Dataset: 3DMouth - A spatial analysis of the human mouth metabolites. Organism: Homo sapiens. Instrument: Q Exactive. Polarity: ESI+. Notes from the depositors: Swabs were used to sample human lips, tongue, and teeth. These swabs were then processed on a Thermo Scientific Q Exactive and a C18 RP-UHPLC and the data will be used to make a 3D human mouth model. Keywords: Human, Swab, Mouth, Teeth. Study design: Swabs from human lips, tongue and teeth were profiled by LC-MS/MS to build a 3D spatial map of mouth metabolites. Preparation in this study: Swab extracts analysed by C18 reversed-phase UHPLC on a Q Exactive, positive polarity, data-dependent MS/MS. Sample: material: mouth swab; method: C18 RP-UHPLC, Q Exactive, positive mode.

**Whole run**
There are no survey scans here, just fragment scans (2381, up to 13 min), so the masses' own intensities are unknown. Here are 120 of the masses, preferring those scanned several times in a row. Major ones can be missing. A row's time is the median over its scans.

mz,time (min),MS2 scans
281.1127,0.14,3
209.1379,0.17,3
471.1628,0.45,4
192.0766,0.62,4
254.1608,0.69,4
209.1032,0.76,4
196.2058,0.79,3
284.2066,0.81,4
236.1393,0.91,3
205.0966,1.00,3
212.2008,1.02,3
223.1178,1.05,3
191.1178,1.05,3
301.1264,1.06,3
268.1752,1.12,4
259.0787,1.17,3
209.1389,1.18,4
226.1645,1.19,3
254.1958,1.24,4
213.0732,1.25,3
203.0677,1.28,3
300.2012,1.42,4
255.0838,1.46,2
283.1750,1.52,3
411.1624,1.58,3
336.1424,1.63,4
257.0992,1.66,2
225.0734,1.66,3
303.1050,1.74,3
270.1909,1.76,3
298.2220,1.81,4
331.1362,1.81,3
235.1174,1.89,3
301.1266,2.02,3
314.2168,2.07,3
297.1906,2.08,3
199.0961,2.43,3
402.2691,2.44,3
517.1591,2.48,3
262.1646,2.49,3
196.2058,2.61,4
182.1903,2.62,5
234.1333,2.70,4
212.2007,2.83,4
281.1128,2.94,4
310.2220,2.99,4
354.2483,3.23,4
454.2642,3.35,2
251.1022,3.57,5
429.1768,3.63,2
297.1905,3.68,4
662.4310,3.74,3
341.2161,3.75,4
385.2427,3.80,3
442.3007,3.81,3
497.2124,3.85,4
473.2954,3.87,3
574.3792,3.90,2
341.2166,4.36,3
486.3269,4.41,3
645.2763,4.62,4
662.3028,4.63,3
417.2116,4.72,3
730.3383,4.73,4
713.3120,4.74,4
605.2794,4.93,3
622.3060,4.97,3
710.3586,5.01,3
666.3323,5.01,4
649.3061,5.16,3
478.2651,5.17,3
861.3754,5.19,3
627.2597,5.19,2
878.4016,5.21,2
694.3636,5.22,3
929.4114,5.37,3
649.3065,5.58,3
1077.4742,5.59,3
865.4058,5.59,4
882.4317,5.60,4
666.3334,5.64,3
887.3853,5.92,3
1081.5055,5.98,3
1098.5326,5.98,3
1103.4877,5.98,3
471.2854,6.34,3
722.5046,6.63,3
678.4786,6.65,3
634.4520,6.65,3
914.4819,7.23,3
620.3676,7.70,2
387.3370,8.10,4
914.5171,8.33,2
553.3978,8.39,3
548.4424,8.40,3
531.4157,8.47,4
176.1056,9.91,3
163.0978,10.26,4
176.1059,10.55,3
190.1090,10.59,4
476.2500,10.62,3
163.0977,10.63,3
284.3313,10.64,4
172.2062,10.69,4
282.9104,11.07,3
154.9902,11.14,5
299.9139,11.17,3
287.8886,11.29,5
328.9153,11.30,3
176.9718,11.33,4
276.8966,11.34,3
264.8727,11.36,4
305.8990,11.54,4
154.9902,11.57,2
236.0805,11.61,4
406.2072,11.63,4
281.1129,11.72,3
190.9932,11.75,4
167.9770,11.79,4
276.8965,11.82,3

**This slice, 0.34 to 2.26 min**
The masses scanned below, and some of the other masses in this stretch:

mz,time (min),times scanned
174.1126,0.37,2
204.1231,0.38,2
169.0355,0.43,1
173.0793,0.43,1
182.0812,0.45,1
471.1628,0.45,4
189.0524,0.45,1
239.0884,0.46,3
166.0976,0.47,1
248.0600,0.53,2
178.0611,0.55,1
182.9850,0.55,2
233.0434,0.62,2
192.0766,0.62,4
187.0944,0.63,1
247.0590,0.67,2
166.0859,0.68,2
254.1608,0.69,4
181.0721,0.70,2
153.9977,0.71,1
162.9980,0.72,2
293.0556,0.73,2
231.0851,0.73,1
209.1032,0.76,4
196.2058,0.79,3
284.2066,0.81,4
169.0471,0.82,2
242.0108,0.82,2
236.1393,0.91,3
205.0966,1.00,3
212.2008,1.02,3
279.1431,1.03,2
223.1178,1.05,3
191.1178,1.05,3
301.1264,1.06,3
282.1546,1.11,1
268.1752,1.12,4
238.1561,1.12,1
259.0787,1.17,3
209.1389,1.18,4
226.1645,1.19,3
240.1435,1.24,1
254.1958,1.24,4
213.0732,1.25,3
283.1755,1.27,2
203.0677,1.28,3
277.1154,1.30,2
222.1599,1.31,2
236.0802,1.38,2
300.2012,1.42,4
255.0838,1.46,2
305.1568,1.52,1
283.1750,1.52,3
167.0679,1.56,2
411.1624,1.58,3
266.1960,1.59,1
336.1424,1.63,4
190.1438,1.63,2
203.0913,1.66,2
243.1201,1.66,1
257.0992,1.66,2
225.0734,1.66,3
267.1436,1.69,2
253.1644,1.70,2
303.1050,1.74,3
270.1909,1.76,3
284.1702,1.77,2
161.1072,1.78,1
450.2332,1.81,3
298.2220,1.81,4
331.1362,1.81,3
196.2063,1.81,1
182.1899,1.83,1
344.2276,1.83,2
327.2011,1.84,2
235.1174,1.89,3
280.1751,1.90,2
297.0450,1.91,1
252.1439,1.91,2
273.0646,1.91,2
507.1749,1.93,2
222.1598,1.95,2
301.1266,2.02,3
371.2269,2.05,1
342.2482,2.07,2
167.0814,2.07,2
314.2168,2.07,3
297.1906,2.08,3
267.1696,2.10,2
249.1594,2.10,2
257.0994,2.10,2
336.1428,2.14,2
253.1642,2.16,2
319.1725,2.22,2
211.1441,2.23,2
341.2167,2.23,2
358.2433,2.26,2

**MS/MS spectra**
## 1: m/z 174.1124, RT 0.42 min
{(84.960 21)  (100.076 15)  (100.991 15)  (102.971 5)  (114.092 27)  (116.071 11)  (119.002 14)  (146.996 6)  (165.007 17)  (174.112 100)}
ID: Ion C8H16NO3+, likely [M+H]+ of C8H15NO3; structure open.

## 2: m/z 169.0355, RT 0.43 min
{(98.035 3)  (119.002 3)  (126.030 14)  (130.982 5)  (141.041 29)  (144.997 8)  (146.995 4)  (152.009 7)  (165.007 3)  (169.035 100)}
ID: Tentatively Uric acid, O=c1[nH]c(=O)c2[nH]c(O)nc2[nH]1 (C5H4N4O3, [M+H]+). This scan alone may not settle the call. Confidence 0.58.
Candidates for C5H4N4O3 [M+H]+, with the chance of each:
  Uric acid, O=c1[nH]c(=O)c2[nH]c(O)nc2[nH]1 (58%)
  2,4-dihydro-1H-pyrazolo[4,3-d]pyrimidine-3,5,7-trione, O=c1[nH]c(=O)c2[nH][nH]c(=O)c2[nH]1 (11%)
  something else (31%)
Peak formulas, by exact mass:
  m/z 98.035 C3H4N3O+
  m/z 126.030 C4H4N3O2+
  m/z 141.041 C4H5N4O2+
  m/z 169.035 precursor

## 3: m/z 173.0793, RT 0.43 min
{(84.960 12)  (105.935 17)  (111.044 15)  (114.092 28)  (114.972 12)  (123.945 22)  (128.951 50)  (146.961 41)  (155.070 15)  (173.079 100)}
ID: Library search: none. No formula scored well.

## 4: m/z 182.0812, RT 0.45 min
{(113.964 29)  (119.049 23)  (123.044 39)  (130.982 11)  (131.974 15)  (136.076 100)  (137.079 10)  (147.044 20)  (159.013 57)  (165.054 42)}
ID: Likely Tyrosine, NC(Cc1ccc(O)cc1)C(=O)O (C9H11NO3, [M+H]+). Confidence 0.85.
Candidates for C9H11NO3 [M+H]+, with the chance of each:
  Tyrosine, NC(Cc1ccc(O)cc1)C(=O)O (85%)
  something else (15%)
Peak formulas, by exact mass:
  m/z 119.049 C8H7O+
  m/z 123.044 C7H7O2+
  m/z 136.076 C8H10NO+ tyrosine immonium
  m/z 147.044 C9H7O2+
  m/z 165.054 C9H9O3+

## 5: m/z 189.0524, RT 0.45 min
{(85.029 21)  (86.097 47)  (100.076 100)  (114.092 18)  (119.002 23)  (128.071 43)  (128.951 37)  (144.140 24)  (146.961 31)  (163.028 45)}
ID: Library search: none. No formula scored well. Fragments with one fitting formula: 85.029 C4H5O2+.

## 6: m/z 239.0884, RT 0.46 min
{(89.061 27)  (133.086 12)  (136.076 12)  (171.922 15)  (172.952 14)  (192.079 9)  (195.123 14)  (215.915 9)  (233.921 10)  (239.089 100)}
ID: Best ion formula, uncertain: C10H16NaO5+. This ion alone may not settle the call.

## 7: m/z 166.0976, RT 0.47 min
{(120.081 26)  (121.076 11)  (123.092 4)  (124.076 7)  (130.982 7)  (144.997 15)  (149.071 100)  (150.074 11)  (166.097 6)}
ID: Ion C8H12N3O+, likely [M+H]+ of C8H11N3O; structure open. Confidence 0.84.
Candidates for C8H11N3O [M+H]+, with the chance of each:
  (3-amino-4-methylphenyl)urea, Cc1ccc(NC(N)=O)cc1N (25%)
  (5-amino-2-methylphenyl)urea, Cc1ccc(N)cc1NC(N)=O (11%)
  (3-amino-2-methylphenyl)urea, Cc1c(N)cccc1NC(N)=O (3%)
  something else (61%)
Peak formulas, by exact mass:
  m/z 121.076 C7H9N2+
  m/z 123.092 C7H11N2+
  m/z 124.076 C7H10NO+
  m/z 149.071 C8H9N2O+
  m/z 166.097 precursor

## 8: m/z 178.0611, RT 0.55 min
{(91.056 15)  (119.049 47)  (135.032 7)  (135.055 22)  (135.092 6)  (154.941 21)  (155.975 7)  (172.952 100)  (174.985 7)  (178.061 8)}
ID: Ion formula C8H8N3O2+; adduct and structure open.

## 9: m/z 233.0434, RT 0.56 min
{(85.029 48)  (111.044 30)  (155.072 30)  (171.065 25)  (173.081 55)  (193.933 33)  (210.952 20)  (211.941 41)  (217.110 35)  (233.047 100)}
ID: Likely inorganic or metal-containing ion. This scan alone may not settle the call. Confidence 0.78.

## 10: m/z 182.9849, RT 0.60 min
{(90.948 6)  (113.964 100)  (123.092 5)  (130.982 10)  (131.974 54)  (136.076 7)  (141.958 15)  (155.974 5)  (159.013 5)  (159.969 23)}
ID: Likely inorganic or metal-containing ion. Confidence 0.80.

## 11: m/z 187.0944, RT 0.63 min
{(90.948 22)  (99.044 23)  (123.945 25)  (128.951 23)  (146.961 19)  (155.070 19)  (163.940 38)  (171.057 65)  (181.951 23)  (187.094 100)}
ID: Likely inorganic or metal-containing ion. This scan alone may not settle the call. Confidence 0.78.

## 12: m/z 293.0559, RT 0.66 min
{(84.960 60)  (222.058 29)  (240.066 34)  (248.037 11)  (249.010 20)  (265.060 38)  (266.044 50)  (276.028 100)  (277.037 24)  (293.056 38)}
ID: Probably not a sample metabolite as such: iron adduct ion, FeC10H18N2O3Na+. Confidence 0.80.

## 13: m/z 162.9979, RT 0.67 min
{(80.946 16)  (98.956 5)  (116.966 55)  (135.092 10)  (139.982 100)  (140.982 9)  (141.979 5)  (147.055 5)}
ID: Likely inorganic or metal-containing ion. Confidence 0.80.

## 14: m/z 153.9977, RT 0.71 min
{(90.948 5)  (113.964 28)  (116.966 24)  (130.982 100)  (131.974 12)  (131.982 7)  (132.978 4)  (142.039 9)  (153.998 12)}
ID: Likely inorganic or metal-containing ion. Confidence 0.80.

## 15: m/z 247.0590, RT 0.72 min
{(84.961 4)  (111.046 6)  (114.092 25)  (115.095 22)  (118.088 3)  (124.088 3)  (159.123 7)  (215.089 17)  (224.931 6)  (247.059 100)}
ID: Ion formula C9H12KN4O2+; adduct and structure open. This ion alone may not settle the call.

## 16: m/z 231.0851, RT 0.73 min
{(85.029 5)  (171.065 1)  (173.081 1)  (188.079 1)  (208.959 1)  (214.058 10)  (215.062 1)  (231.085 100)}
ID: Ion C9H12N4NaO2+, likely [M+Na]+ of C9H12N4O2; structure open. This scan alone may not settle the call. Confidence 0.74.
Peak formulas, by exact mass:
  m/z 85.029 C4H5O2+
  m/z 173.081 C7H10N4Na+
  m/z 188.079 C8H11N3NaO+
  m/z 214.058 C9H9N3NaO2+
  m/z 231.085 precursor

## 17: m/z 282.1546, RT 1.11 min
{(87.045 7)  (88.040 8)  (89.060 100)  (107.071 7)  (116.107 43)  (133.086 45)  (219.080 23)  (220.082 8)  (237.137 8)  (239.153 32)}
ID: Tentatively NC(=O)OCCOCCOCCOCCOCCO (C11H23NO7, [M+H]+). This scan alone may not settle the call. Confidence 0.62.
Candidates for C11H23NO7 [M+H]+, with the chance of each:
  NC(=O)OCCOCCOCCOCCOCCO (62%)
  something else (38%)
Peak formulas, by exact mass:
  m/z 87.045 C4H7O2+
  m/z 88.040 C3H6NO2+
  m/z 89.060 C4H9O2+
  m/z 107.071 C4H11O3+
  m/z 116.107 C6H14NO+

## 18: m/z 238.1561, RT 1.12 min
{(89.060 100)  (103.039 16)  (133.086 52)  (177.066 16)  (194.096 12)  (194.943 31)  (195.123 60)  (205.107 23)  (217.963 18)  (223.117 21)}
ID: Best ion formula, uncertain: C12H20N3O2+. This scan alone may not settle the call. Much of the strong signal is not assigned to this ion.

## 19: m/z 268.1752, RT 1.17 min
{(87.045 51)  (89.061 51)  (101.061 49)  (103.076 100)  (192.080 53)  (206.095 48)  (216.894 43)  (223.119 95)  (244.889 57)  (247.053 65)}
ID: Ion C11H26NO6+, likely [M+NH4]+ of C11H22O6; structure open. Much of the strong signal is not assigned to this ion.

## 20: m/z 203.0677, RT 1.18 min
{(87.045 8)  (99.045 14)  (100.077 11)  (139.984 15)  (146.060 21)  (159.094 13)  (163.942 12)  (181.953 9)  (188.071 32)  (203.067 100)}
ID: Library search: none. No formula scored well. Fragments with one fitting formula: 100.077 C5H10NO+, 99.045 C5H7O2+, 87.045 C4H7O2+.

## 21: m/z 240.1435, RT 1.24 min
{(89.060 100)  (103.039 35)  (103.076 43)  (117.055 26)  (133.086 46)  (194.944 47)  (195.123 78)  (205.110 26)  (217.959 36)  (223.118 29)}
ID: Tentatively 2-[2-[2-(2-hydroxyethoxy)ethoxy]ethoxy]ethyl formate, O=COCCOCCOCCOCCO (C9H18O6, [M+NH4]+). Confidence 0.52.
Candidates for C9H18O6 [M+NH4]+, with the chance of each:
  2-[2-[2-(2-hydroxyethoxy)ethoxy]ethoxy]ethyl formate, O=COCCOCCOCCOCCO (52%)
  something else (48%)
Peak formulas, by exact mass:
  m/z 89.060 C4H9O2+
  m/z 103.039 C4H7O3+
  m/z 103.076 C5H11O2+
  m/z 117.055 C5H9O3+
  m/z 195.123 C8H19O5+
  m/z 223.118 C9H19O6+

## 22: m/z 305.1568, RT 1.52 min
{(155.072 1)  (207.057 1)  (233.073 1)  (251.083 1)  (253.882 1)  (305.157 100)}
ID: Best ion formula, uncertain: C12H26NaO7+. This scan alone may not settle the call.

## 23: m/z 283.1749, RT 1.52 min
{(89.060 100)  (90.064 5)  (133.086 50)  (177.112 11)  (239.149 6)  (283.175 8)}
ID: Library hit: Hexaethylene glycol; C12H26O7; [M+H]+; OCCOCCOCCOCCOCCOCCO.
Peak formulas, by exact mass:
  m/z 89.060 C4H9O2+
  m/z 177.112 C8H17O4+
  m/z 239.149 C10H23O6+
  m/z 283.175 precursor

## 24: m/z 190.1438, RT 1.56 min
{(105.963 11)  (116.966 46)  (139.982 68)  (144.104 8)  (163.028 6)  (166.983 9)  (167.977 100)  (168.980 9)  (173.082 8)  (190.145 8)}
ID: Best ion formula, uncertain: C9H20NO3+. The call may need more than this one scan. Much of the strong signal is not assigned to this ion.

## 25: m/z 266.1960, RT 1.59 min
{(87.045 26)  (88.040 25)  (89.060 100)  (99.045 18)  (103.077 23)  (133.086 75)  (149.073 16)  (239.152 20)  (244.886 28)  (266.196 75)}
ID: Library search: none. Tentative formulas, best first: C12H28NO5+, score 0.45. Fragments with one fitting formula: 89.060 C4H9O2+.

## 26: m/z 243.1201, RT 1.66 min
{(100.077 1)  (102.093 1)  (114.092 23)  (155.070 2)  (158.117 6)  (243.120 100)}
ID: Ion formula C10H20NaO5+; adduct and structure open. This ion alone may not settle the call.

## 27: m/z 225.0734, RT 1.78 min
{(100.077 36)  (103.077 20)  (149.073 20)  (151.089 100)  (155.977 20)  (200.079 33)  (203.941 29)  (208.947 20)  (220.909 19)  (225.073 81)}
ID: Ion formula C9H14NaO5+; adduct and structure open. This ion alone may not settle the call. Much of the strong signal is not assigned to this ion.

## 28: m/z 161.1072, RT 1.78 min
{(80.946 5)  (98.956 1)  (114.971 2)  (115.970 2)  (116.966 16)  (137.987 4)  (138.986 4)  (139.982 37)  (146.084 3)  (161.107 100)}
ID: Best ion formula, uncertain: C10H13N2+. The call may need more than this one scan.

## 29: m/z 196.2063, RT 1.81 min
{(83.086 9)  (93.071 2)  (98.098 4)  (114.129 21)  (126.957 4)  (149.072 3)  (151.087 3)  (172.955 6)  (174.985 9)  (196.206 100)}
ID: Ion formula C13H26N+; adduct and structure open.

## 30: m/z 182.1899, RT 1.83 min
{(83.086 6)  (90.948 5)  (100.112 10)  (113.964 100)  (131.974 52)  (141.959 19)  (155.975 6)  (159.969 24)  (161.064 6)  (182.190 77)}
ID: Ion formula C12H24N+; adduct and structure open. Much of the strong signal is not assigned to this ion.

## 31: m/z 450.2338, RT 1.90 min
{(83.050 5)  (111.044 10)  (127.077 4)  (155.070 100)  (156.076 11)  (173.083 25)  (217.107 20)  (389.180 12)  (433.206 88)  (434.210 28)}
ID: Ion formula C20H36NO10+; adduct and structure open. Confidence 0.99.
Peak formulas, by exact mass:
  m/z 83.050 C5H7O+
  m/z 111.044 C6H7O2+
  m/z 173.083 C11H11NO+•
  m/z 217.107 C10H17O5+
  m/z 389.180 C18H29O9+
  m/z 433.206 C20H33O10+

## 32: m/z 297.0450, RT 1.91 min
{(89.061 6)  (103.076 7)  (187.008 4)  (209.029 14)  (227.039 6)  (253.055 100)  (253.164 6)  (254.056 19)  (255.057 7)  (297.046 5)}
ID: Formula C9H12O11 ([M+H]+), rings plus double bonds: 4. No structure assigned.
Peak formulas, by exact mass:
  m/z 89.061 C4H9O2+
  m/z 103.076 C5H11O2+
  m/z 209.029 C6H9O8+
  m/z 227.039 C6H11O9+
  m/z 253.055 C8H13O9+
  m/z 297.046 precursor

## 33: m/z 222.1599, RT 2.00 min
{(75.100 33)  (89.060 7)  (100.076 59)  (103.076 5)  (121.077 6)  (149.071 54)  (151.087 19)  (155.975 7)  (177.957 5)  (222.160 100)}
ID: Ion C12H20N3O+, likely [M+H]+ of C12H19N3O; structure open. Confidence 0.99.
Candidates for C12H19N3O [M+H]+, with the chance of each:
  3-(3-amino-4-methylphenyl)-1,1-diethylurea, CCN(CC)C(=O)Nc1ccc(C)c(N)c1 (12%)
  3-(3-amino-2-methylphenyl)-1,1-diethylurea, CCN(CC)C(=O)Nc1cccc(N)c1C (11%)
  3-(5-amino-2-methylphenyl)-1,1-diethylurea, CCN(CC)C(=O)Nc1cc(N)ccc1C (8%)
  something else (69%)
Peak formulas, by exact mass:
  m/z 100.076 C5H10NO+
  m/z 121.077 C7H9N2+
  m/z 149.071 C8H9N2O+
  m/z 151.087 C8H11N2O+
  m/z 222.160 precursor

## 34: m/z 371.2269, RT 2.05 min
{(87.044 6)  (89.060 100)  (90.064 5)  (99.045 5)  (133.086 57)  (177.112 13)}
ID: [M+H]+ of C16H34O9: Octaethylene glycol, OCCOCCOCCOCCOCCOCCOCCOCCO. Confidence 0.92.
Candidates for C16H34O9 [M+H]+, with the chance of each:
  Octaethylene glycol, OCCOCCOCCOCCOCCOCCOCCOCCO (92%)
  something else (8%)
Peak formulas, by exact mass:
  m/z 87.044 C4H7O2+
  m/z 89.060 C4H9O2+
  m/z 99.045 C5H7O2+
  m/z 177.112 C8H17O4+

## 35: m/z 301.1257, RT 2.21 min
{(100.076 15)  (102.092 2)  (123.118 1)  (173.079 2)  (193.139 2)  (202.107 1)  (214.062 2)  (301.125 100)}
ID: Best ion formula, uncertain: C13H18N4NaO3+. This ion alone may not settle the call. Confidence 0.60.
Peak formulas, by exact mass:
  m/z 100.076 C5H10NO+
  m/z 102.092 C5H12NO+
  m/z 214.062 C11H8N3O2+
  m/z 301.125 precursor

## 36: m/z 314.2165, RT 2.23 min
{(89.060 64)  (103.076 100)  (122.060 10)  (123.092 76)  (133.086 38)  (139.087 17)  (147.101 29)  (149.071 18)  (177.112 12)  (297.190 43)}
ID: Ion C13H32NO7+, likely [M+NH4]+ of C13H28O7; structure open. Confidence 0.99. Class: Organooxygen compounds.
Candidates for C13H28O7 [M+NH4]+, with the chance of each:
  hexaethylene glycol monomethyl ether, COCCOCCOCCOCCOCCOCCO (50%)
  something else (50%)
Peak formulas, by exact mass:
  m/z 89.060 C4H9O2+
  m/z 103.076 C5H11O2+
  m/z 147.101 C7H15O3+
  m/z 297.190 C13H29O7+

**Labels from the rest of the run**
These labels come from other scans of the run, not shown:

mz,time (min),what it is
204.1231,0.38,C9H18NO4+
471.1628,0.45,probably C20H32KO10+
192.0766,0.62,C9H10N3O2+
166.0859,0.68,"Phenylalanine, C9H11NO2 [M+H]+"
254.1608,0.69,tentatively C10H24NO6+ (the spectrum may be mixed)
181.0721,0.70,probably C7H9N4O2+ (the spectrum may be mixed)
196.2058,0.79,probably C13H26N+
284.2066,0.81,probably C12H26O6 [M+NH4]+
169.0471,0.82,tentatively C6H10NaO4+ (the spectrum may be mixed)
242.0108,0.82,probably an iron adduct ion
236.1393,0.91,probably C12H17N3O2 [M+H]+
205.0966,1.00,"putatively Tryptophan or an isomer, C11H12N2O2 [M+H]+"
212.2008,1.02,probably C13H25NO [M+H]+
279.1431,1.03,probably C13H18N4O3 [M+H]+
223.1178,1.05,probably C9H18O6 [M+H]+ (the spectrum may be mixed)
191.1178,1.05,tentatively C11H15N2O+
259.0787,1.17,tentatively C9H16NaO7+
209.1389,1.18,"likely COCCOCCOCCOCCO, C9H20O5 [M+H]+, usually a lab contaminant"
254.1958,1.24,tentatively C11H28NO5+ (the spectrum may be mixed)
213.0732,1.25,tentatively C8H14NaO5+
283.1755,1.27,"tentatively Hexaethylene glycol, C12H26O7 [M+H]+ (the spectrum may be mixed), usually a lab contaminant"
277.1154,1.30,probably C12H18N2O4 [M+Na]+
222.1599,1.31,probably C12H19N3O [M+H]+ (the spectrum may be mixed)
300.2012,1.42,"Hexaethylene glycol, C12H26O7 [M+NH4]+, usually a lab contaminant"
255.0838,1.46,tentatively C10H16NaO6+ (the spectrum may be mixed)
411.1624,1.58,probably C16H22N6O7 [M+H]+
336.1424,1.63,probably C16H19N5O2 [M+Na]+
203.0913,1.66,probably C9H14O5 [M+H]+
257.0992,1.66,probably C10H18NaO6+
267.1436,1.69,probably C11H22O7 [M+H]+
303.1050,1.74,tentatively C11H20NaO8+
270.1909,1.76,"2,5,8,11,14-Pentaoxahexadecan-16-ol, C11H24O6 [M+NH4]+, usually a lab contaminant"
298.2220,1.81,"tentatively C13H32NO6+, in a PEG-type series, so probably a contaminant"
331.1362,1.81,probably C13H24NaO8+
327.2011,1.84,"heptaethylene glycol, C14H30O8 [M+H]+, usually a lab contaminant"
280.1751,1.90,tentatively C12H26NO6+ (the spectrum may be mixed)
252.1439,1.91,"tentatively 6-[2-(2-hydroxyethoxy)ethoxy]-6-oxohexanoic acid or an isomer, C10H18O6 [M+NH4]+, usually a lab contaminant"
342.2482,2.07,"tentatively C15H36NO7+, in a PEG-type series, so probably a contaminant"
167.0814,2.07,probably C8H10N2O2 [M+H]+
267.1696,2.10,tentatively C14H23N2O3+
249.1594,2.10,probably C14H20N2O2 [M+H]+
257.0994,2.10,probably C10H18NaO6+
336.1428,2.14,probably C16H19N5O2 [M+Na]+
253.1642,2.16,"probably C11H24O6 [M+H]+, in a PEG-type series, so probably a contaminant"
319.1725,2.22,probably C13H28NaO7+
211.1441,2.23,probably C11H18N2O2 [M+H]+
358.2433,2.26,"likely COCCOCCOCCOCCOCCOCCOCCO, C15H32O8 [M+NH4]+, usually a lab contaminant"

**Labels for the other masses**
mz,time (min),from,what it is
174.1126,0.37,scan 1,probably C8H15NO3 [M+H]+
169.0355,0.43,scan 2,"tentatively Uric acid, C5H4N4O3 [M+H]+"
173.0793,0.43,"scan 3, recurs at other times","unassigned (perhaps background, or a peak's tail)"
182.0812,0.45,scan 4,"likely Tyrosine, C9H11NO3 [M+H]+"
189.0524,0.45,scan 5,unassigned
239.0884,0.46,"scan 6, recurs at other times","tentatively C10H16NaO5+ (perhaps background, or a peak's tail)"
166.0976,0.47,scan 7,probably C8H11N3O [M+H]+
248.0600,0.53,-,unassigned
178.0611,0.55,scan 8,probably C8H8N3O2+
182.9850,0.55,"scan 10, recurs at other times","probably an inorganic or metal-containing ion (perhaps background, or a peak's tail)"
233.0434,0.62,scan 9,probably an inorganic or metal-containing ion
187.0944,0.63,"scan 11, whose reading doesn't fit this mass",unassigned
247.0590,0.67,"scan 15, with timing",probably [M+K]+ of the molecule that gives 231.0851 (C9H12N4O2)
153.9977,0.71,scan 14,probably an inorganic or metal-containing ion
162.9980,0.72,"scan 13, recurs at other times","probably an inorganic or metal-containing ion (perhaps background, or a peak's tail)"
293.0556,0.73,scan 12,probably an iron adduct ion
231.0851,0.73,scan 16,probably C9H12N4O2 [M+Na]+
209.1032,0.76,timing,probably [M+H]+ of the molecule that gives 231.0851 (C9H12N4O2)
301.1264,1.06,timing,probably [M+Na]+ of the molecule that gives 279.1431 (C13H18N4O3)
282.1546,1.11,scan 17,"tentatively NC(=O)OCCOCCOCCOCCOCCO, C11H23NO7 [M+H]+, usually a lab contaminant"
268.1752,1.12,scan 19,probably C11H22O6 [M+NH4]+ (the spectrum may be mixed)
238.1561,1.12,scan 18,tentatively C12H20N3O2+ (the spectrum may be mixed)
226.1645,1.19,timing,"probably [M+NH4]+ of the molecule that gives 209.1389 (likely COCCOCCOCCOCCO), usually a lab contaminant"
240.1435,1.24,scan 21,"tentatively 2-[2-[2-(2-hydroxyethoxy)ethoxy]ethoxy]ethyl formate, C9H18O6 [M+NH4]+, usually a lab contaminant"
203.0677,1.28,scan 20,unassigned
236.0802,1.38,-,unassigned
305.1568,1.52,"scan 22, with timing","probably [M+Na]+ of the molecule that gives 283.1750 (putatively Hexaethylene glycol), usually a lab contaminant"
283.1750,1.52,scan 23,"putatively Hexaethylene glycol, C12H26O7 [M+H]+, usually a lab contaminant"
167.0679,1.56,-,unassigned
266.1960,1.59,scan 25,unassigned
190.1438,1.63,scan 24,tentatively C9H20NO3+ (the spectrum may be mixed)
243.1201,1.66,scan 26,probably C10H20NaO5+
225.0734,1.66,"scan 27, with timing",probably [M+Na]+ of the molecule that gives 203.0913 (C9H14O5)
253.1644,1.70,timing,"probably [M+H]+ of the molecule that gives 270.1909 (2,5,8,11,14-Pentaoxahexadecan-16-ol), usually a lab contaminant"
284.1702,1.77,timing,probably [M+NH4]+ of the molecule that gives 267.1436 (C11H22O7)
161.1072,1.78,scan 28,tentatively C10H13N2+
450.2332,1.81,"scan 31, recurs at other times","C20H36NO10+ (perhaps background, or a peak's tail)"
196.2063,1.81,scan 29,probably C13H26N+
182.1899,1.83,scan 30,probably C12H24N+ (the spectrum may be mixed)
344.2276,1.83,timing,"probably [M+NH4]+ of the molecule that gives 327.2011 (heptaethylene glycol), usually a lab contaminant"
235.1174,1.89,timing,"probably [M+H]+ of the molecule that gives 252.1439 (C10H18O6), usually a lab contaminant"
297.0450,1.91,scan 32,probably C9H12O11 [M+H]+
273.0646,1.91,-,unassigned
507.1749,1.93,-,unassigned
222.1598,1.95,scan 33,probably C12H19N3O [M+H]+
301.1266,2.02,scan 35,tentatively C13H18N4NaO3+
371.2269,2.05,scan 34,"Octaethylene glycol, C16H34O9 [M+H]+, usually a lab contaminant"
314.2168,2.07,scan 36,"probably C13H28O7 [M+NH4]+, in a PEG-type series, so probably a contaminant"
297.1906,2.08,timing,"probably [M+H]+ of the molecule that gives 314.2168 (C13H28O7), in a PEG-type series, so probably a contaminant"
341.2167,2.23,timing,"probably [M+H]+ of the molecule that gives 358.2433 (likely COCCOCCOCCOCCOCCOCCOCCO), usually a lab contaminant"

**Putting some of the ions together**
- At 0.73 min, 3 masses probably come from one molecule, C9H12N4O2: 231.0851 [M+Na]+, 209.1032 [M+H]+ and 247.0590 [M+K]+.
- At 1.03 min, 2 masses probably come from one molecule, C13H18N4O3: 279.1431 [M+H]+ and 301.1264 [M+Na]+.
- At 1.18 min, 2 masses probably come from one molecule, likely COCCOCCOCCOCCO (C9H20O5), usually a lab contaminant: 209.1389 [M+H]+ and 226.1645 [M+NH4]+.
- At 1.52 min, 2 masses probably come from one molecule, putatively Hexaethylene glycol (C12H26O7), usually a lab contaminant: 283.1750 [M+H]+ and 305.1568 [M+Na]+.
- At 1.66 min, 2 masses probably come from one molecule, C9H14O5: 203.0913 [M+H]+ and 225.0734 [M+Na]+.
- At 1.69 min, 2 masses probably come from one molecule, C11H22O7: 267.1436 [M+H]+ and 284.1702 [M+NH4]+.
- At 1.76 min, 2 masses probably come from one molecule, 2,5,8,11,14-Pentaoxahexadecan-16-ol (C11H24O6), usually a lab contaminant: 270.1909 [M+NH4]+ and 253.1644 [M+H]+.
- At 1.84 min, 2 masses probably come from one molecule, heptaethylene glycol (C14H30O8), usually a lab contaminant: 327.2011 [M+H]+ and 344.2276 [M+NH4]+.
- At 1.91 min, 2 masses probably come from one molecule, tentatively 6-[2-(2-hydroxyethoxy)ethoxy]-6-oxohexanoic acid or an isomer (C10H18O6), usually a lab contaminant: 252.1439 [M+NH4]+ and 235.1174 [M+H]+.
- At 2.07 min, 2 masses probably come from one molecule, C13H28O7, in a PEG-type series, so probably a contaminant: 314.2168 [M+NH4]+ and 297.1906 [M+H]+.
- At 2.26 min, 2 masses probably come from one molecule, likely COCCOCCOCCOCCOCCOCCOCCO (C15H32O8), usually a lab contaminant: 358.2433 [M+NH4]+ and 341.2167 [M+H]+.